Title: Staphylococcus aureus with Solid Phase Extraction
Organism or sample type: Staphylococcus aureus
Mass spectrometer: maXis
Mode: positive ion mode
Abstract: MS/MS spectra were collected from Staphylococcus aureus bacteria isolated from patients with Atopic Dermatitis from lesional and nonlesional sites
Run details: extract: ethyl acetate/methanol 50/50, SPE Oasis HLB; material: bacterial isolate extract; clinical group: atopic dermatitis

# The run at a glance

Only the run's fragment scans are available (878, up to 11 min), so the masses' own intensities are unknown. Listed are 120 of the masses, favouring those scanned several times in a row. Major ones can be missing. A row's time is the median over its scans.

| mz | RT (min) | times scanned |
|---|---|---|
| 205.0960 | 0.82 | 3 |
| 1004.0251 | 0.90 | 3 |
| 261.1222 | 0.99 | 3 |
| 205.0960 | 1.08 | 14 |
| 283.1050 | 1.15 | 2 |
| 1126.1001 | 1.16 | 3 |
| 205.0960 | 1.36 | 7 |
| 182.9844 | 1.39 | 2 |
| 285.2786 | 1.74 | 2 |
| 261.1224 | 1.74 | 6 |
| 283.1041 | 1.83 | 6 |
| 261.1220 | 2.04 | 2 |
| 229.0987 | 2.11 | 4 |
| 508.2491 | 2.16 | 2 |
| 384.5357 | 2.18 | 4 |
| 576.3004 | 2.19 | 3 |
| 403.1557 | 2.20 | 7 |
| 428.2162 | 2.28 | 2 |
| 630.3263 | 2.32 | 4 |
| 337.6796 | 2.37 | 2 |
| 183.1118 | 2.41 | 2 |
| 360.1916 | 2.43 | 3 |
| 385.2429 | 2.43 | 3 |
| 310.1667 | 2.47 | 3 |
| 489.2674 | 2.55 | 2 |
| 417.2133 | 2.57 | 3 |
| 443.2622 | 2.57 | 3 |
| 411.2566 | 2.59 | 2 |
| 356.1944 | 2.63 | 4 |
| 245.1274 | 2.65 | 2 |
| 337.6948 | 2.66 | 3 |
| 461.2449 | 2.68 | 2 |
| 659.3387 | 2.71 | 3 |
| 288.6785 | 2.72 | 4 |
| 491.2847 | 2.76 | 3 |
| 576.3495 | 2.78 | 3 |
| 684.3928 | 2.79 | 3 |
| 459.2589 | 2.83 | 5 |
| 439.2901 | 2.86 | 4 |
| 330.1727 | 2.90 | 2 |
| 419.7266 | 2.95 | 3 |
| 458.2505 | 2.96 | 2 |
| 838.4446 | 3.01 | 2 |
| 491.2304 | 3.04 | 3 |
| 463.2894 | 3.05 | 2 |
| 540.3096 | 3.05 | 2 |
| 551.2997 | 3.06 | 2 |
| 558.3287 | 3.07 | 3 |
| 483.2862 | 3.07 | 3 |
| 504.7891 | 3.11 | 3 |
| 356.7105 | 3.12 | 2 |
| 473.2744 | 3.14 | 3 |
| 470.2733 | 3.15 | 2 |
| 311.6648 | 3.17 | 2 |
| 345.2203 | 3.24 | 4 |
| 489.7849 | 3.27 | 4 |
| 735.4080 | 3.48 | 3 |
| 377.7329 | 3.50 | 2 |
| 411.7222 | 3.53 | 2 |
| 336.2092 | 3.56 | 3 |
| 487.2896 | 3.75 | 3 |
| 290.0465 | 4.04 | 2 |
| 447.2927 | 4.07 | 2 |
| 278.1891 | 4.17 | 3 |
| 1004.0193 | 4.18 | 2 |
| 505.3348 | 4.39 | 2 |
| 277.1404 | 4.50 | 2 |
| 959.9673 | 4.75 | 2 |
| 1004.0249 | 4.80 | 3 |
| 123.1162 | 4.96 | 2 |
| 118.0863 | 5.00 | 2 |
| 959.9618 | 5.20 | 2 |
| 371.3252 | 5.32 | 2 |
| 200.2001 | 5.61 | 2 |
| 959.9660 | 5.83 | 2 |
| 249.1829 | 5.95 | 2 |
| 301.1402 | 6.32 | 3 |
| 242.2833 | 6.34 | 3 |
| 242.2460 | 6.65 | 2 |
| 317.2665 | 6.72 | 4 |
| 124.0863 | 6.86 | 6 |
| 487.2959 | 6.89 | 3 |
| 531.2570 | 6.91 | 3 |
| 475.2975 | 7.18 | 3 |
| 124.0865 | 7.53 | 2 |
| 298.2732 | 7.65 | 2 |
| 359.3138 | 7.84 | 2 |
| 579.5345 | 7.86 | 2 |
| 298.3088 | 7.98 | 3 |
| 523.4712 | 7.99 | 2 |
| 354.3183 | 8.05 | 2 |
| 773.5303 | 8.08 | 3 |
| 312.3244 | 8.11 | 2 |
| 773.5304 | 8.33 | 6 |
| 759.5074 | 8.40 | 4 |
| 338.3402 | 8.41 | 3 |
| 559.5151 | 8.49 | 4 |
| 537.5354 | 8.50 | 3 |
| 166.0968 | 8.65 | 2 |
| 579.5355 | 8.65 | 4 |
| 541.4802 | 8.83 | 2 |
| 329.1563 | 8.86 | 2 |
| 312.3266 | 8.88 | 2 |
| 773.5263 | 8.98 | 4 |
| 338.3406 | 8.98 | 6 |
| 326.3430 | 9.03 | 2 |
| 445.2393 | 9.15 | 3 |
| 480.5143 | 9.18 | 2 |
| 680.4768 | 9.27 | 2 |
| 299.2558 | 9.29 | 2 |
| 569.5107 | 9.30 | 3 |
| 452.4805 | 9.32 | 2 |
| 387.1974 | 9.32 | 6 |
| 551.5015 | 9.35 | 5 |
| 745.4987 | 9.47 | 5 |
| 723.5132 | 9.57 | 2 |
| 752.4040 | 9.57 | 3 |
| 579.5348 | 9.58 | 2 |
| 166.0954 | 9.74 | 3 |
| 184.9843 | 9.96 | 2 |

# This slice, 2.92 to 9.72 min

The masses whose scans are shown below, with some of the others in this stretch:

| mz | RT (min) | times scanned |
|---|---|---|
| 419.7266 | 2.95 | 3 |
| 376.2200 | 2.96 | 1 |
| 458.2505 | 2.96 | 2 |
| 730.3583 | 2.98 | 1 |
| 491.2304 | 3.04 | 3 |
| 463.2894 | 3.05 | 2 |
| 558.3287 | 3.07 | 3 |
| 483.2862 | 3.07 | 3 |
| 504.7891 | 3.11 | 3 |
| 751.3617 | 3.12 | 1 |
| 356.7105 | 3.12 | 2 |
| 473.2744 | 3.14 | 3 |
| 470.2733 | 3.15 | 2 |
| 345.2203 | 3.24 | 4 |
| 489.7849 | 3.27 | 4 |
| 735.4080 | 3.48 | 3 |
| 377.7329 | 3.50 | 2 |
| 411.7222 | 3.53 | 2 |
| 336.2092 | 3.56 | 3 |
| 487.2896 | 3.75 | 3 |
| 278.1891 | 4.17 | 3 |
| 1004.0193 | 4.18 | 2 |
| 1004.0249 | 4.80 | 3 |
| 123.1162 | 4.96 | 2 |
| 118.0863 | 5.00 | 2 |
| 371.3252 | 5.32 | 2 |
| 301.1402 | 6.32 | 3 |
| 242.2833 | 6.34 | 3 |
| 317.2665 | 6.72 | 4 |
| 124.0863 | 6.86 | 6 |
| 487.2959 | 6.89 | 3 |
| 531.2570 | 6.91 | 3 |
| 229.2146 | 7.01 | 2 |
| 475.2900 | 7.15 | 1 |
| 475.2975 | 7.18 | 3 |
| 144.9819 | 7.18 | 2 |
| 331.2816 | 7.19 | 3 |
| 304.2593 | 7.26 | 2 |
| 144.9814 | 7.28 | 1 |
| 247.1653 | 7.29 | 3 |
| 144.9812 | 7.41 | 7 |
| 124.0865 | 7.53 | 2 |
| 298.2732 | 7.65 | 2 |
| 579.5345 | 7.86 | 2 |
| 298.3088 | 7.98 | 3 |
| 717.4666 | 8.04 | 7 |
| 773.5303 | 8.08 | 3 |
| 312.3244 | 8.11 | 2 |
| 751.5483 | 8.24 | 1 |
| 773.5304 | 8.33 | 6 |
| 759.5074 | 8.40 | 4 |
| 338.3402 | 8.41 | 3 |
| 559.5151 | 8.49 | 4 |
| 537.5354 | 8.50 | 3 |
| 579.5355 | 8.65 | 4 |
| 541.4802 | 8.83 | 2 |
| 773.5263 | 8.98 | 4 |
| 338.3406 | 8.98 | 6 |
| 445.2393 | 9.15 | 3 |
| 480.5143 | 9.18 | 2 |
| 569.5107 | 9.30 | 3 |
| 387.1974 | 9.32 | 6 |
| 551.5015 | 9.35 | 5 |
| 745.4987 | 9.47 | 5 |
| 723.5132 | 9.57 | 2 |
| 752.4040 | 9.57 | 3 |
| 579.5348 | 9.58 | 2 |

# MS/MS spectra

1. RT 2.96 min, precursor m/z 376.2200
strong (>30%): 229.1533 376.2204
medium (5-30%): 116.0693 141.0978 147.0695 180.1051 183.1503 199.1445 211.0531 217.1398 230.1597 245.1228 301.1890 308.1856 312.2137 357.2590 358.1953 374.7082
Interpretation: Precursor loses C2H5NO2 to 301.1890, C6H10O4 to 230.1597. Likely formula C20H29N3O4 ([M+H]+, ion C20H30N3O4+). A better scan would help confirm this. (p = 0.83).
Candidates for C20H29N3O4 [M+H]+, with the chance of each: Phe-Pro-Ile, CCC(C)C(NC(=O)C1CCCN1C(=O)C(N)Cc1ccccc1)C(=O)O: 0.13; something else: 0.87

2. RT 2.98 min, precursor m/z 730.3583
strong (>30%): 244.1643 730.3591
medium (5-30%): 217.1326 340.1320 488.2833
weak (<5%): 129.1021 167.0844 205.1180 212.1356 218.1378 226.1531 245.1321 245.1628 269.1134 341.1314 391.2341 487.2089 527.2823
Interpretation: Likely formula C35H51N7O8S ([M+H]+, ion C35H52N7O8S+). (p = 0.92).
Candidates for C35H51N7O8S [M+H]+, with the chance of each: CSCCC(NC(=O)C1CCC(=O)N1)C(=O)N1CCCC1C(=O)NC(Cc1ccccc1)C(=O)N1CCCC1C(=O)NC(CCCCN)C(=O)O (in silico): 0.23; something else: 0.77

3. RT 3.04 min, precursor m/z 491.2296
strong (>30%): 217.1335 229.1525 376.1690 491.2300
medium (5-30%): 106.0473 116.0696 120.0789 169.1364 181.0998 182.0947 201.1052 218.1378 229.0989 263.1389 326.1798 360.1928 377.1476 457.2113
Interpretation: Fragments: 229.1525 C11H21N2O3+, 217.1335 C13H17N2O+. Best ion formula, uncertain: C24H35N4O5S+. (p = 0.51)

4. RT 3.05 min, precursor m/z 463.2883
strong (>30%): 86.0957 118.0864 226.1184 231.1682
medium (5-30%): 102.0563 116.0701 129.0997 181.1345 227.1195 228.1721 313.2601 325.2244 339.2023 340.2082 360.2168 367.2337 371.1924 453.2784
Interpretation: Low-mass fragments fit 118.0864 C5H12NO2+, 116.0701 C5H10NO2+, 102.0563 C4H8NO2+, 86.0957 C5H12N+. No formula scored well. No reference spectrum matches.

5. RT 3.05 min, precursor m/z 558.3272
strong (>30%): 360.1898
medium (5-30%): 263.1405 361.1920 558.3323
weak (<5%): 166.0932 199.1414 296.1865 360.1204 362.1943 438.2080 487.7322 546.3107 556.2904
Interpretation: Best ion formula, uncertain: C29H44N5O6+. (p = 0.60)

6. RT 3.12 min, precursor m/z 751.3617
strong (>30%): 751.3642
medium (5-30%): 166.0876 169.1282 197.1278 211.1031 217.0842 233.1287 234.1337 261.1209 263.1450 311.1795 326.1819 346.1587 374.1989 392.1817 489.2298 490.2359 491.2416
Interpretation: Likely formula C38H50N6O10 ([M+H]+, ion C38H51N6O10+). A better scan would help confirm this. (p = 0.80).
Candidates for C38H50N6O10 [M+H]+, with the chance of each: CC(C)C(NC(=O)C1CCCN1C(=O)C(N)Cc1ccc(O)cc1)C(=O)NC(CCC(=O)O)C(=O)N1CCCC1C(=O)NC(Cc1ccccc1)C(=O)O: 0.39; CC(C)C(NC(=O)C(N)Cc1ccc(O)cc1)C(=O)N1CCCC1C(=O)NC(CCC(=O)O)C(=O)N1CCCC1C(=O)NC(Cc1ccccc1)C(=O)O: 0.08; something else: 0.53

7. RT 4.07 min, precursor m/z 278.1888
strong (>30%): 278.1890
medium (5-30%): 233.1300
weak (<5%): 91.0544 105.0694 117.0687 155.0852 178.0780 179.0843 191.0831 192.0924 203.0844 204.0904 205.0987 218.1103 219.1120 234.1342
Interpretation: [M+H]+ of Amitriptyline (C20H23N); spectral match. CN(C)CCC=C1c2ccccc2CCc2ccccc21

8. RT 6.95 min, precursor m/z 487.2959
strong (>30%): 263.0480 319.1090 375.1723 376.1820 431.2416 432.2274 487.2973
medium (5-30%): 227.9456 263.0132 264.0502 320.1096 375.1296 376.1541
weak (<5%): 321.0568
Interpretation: Best ion formula, uncertain: C29H44O4P+. A better scan would help confirm this.

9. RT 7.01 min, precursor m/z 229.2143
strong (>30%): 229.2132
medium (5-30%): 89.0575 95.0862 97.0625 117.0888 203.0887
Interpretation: Assigned product ions: 117.0888 C6H13O2+, 95.0862 C7H11+. Likely formula C14H28O2 ([M+H]+, ion C14H29O2+). (p = 0.83).
Candidates for C14H28O2 [M+H]+, with the chance of each: Myristic acid, CCCCCCCCCCCCCC(=O)O: 0.37; Dodecyl acetate, CCCCCCCCCCCCOC(C)=O: 0.08; Methyl tridecanoate, CCCCCCCCCCCCC(=O)OC: 0.06; something else: 0.49

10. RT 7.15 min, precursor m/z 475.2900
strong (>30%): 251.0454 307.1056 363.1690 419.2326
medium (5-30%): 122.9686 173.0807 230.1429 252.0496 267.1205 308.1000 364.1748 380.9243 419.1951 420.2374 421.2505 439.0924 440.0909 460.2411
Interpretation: Likely formula C28H43O4P ([M+H]+, ion C28H44O4P+). A better scan would help confirm this. (p = 0.84).
Candidates for C28H43O4P [M+H]+, with the chance of each: bis(2,4-ditert-butylphenyl) hydrogen phosphate, CC(C)(C)c1ccc(OP(=O)(O)Oc2ccc(C(C)(C)C)cc2C(C)(C)C)c(C(C)(C)C)c1: 0.46; bis(3,5-ditert-butylphenyl) hydrogen phosphate, CC(C)(C)c1cc(OP(=O)(O)Oc2cc(C(C)(C)C)cc(C(C)(C)C)c2)cc(C(C)(C)C)c1: 0.03; something else: 0.51

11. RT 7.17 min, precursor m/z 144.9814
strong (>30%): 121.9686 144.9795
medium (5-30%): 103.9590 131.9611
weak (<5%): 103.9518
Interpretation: Reads as inorganic or metal-containing ion. (p = 0.80)

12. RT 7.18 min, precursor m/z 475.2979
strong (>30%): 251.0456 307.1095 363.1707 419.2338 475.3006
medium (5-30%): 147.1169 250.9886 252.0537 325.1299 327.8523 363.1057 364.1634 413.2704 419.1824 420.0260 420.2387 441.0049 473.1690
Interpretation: Precursor loses C4H8 to 419.2338. Likely formula C28H43O4P ([M+H]+, ion C28H44O4P+). (p = 0.85)

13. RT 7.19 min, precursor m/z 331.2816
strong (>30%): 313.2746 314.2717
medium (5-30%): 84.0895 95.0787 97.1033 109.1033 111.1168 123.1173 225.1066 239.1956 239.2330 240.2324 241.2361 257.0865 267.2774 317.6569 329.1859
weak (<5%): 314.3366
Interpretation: Likely formula C19H38O4 ([M+H]+, ion C19H39O4+). Much of the strong signal is not assigned to this ion.

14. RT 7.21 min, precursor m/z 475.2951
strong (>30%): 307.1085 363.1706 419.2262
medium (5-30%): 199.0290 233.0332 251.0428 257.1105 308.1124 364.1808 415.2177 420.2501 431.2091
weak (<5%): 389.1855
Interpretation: Peaks explained: 363.1706 C20H28O4P+, 307.1085 C16H20O4P+, 233.0332 C12H10O3P+. Tentatively bis(2,4-ditert-butylphenyl) hydrogen phosphate, CC(C)(C)c1ccc(OP(=O)(O)Oc2ccc(C(C)(C)C)cc2C(C)(C)C)c(C(C)(C)C)c1 (C28H43O4P, [M+H]+). (p = 0.55). Likely class: Organic phosphoric acids and derivatives.
Candidates for C28H43O4P [M+H]+, with the chance of each: bis(2,4-ditert-butylphenyl) hydrogen phosphate, CC(C)(C)c1ccc(OP(=O)(O)Oc2ccc(C(C)(C)C)cc2C(C)(C)C)c(C(C)(C)C)c1: 0.55; something else: 0.45

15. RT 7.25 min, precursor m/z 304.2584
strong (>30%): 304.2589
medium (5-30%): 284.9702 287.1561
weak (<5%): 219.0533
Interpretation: Composition C18H35NNaO+; not identified further. This ion alone may not settle the call.

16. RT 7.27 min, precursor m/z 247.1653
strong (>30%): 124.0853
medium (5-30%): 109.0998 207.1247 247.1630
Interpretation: Composition C12H19N6+; not identified further. A better scan would help confirm this. (p = 0.94)

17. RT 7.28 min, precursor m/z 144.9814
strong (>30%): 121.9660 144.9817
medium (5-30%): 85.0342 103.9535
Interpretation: Best ion formula, uncertain: C5H2N2NaS+. A better scan would help confirm this. Much of the strong signal is not assigned to this ion.

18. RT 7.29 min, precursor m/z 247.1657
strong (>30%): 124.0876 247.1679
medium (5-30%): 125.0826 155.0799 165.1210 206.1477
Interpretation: Composition C12H19N6+; not identified further. A better scan would help confirm this. (p = 0.94)

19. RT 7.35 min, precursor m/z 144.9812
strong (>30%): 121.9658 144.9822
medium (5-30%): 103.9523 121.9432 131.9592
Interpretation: Reads as inorganic or metal-containing ion. (p = 0.80)

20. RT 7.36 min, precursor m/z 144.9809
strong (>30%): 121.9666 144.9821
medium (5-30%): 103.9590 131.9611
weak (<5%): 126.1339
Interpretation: Reads as inorganic or metal-containing ion. (p = 0.80)

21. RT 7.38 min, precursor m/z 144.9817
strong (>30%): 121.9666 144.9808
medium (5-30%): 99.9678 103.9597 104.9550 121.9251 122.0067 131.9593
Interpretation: Reads as inorganic or metal-containing ion. (p = 0.80)

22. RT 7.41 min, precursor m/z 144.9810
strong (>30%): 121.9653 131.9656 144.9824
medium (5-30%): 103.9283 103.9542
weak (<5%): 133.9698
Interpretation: Reads as inorganic or metal-containing ion. (p = 0.80)

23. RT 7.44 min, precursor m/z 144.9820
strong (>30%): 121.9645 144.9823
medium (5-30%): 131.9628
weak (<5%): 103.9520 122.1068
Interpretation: Reads as chromium adduct ion (CrC2H7NO3+). (p = 0.86)

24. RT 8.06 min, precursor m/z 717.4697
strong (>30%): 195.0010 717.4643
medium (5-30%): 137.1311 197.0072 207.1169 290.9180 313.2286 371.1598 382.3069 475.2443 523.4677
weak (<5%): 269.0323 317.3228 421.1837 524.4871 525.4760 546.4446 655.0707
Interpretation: Best ion formula, uncertain: C36H71NaO10P+.

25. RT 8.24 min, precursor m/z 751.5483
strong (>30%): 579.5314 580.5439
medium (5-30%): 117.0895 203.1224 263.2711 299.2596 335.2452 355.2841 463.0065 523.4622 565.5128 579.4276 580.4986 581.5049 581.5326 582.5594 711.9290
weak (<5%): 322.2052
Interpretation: Likely formula C40H79O10P ([M+H]+, ion C40H80O10P+). (p = 0.91)

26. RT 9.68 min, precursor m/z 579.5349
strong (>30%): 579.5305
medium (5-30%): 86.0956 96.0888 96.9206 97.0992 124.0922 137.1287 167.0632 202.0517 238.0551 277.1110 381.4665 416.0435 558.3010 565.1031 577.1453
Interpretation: Low-mass fragments fit 97.0992 C7H13+, 86.0956 C5H12N+. No formula scored well. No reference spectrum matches.

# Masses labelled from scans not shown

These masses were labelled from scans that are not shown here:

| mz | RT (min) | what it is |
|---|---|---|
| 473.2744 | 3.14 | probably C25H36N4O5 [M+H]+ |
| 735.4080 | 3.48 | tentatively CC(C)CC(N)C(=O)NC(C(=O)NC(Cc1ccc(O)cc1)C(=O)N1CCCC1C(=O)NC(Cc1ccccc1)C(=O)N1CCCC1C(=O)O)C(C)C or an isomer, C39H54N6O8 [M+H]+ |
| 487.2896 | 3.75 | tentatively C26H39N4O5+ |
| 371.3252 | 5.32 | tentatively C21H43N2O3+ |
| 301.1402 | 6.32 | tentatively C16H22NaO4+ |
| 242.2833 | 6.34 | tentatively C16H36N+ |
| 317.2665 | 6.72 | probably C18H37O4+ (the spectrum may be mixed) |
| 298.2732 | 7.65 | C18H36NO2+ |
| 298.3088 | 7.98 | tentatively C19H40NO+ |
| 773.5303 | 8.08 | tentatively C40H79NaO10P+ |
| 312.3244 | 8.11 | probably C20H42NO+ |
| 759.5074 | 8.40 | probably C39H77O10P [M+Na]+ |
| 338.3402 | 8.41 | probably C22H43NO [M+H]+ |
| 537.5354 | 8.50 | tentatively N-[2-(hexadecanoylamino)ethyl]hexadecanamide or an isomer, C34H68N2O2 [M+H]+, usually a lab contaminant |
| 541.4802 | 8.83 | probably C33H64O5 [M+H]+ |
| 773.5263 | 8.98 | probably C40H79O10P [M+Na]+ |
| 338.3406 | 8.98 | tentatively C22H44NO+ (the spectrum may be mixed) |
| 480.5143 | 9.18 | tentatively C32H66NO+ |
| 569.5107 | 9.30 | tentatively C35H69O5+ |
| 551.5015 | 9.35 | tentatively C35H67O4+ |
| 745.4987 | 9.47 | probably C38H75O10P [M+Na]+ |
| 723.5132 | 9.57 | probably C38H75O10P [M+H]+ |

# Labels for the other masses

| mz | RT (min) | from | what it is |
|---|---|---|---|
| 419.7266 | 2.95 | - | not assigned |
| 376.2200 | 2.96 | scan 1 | probably C20H29N3O4 [M+H]+ |
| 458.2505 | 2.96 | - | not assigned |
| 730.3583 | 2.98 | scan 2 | probably C35H51N7O8S [M+H]+ |
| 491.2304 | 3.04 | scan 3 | tentatively C24H35N4O5S+ |
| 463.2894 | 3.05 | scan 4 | not assigned |
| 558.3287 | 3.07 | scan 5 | tentatively C29H44N5O6+ |
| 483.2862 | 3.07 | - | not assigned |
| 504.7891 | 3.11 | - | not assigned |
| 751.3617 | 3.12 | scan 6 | probably C38H50N6O10 [M+H]+ |
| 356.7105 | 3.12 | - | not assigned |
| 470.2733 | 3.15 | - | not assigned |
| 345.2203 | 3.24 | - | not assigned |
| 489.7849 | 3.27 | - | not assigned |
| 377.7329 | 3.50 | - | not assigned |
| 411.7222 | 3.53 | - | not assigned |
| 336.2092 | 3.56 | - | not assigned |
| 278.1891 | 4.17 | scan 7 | putatively Amitriptyline, C20H23N [M+H]+ |
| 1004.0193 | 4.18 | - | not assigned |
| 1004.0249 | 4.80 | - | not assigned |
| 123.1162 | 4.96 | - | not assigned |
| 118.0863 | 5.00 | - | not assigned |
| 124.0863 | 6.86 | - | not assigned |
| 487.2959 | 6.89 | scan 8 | tentatively C29H44O4P+ |
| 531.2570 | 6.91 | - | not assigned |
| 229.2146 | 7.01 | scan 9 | probably C14H28O2 [M+H]+ |
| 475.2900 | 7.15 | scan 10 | probably C28H43O4P [M+H]+ |
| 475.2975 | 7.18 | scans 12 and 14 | tentatively bis(2,4-ditert-butylphenyl) hydrogen phosphate, C28H43O4P [M+H]+, usually a lab contaminant |
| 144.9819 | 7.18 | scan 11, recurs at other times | probably an inorganic or metal-containing ion (perhaps background, or a peak's tail) |
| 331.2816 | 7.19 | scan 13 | probably C19H38O4 [M+H]+ (the spectrum may be mixed) |
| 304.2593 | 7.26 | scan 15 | probably C18H35NNaO+ |
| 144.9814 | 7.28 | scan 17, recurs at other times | tentatively C5H2N2NaS+ (the spectrum may be mixed) (perhaps background, or a peak's tail) |
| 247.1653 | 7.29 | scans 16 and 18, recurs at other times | probably C12H19N6+ (perhaps background, or a peak's tail) |
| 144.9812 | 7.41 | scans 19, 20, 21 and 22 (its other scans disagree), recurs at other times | probably an inorganic or metal-containing ion (perhaps background, or a peak's tail) |
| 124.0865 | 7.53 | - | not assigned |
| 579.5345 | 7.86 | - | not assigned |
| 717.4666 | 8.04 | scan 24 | tentatively C36H71NaO10P+ |
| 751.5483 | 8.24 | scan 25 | probably C40H79O10P [M+H]+ |
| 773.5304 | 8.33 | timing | probably [M+Na]+ of the molecule that gives 751.5483 (C40H79O10P) |
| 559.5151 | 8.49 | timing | probably [M+Na]+ of the molecule that gives 537.5354 (tentatively N-[2-(hexadecanoylamino)ethyl]hexadecanamide or an isomer), usually a lab contaminant |
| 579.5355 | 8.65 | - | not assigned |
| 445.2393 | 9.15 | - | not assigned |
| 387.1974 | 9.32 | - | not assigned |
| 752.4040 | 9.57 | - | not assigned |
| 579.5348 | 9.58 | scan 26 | not assigned |

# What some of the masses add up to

- At 8.24 min, 2 masses probably come from one molecule, C40H79O10P: 751.5483 [M+H]+ and 773.5304 [M+Na]+.
- At 8.50 min, 2 masses probably come from one molecule, tentatively N-[2-(hexadecanoylamino)ethyl]hexadecanamide or an isomer (C34H68N2O2), usually a lab contaminant: 537.5354 [M+H]+ and 559.5151 [M+Na]+.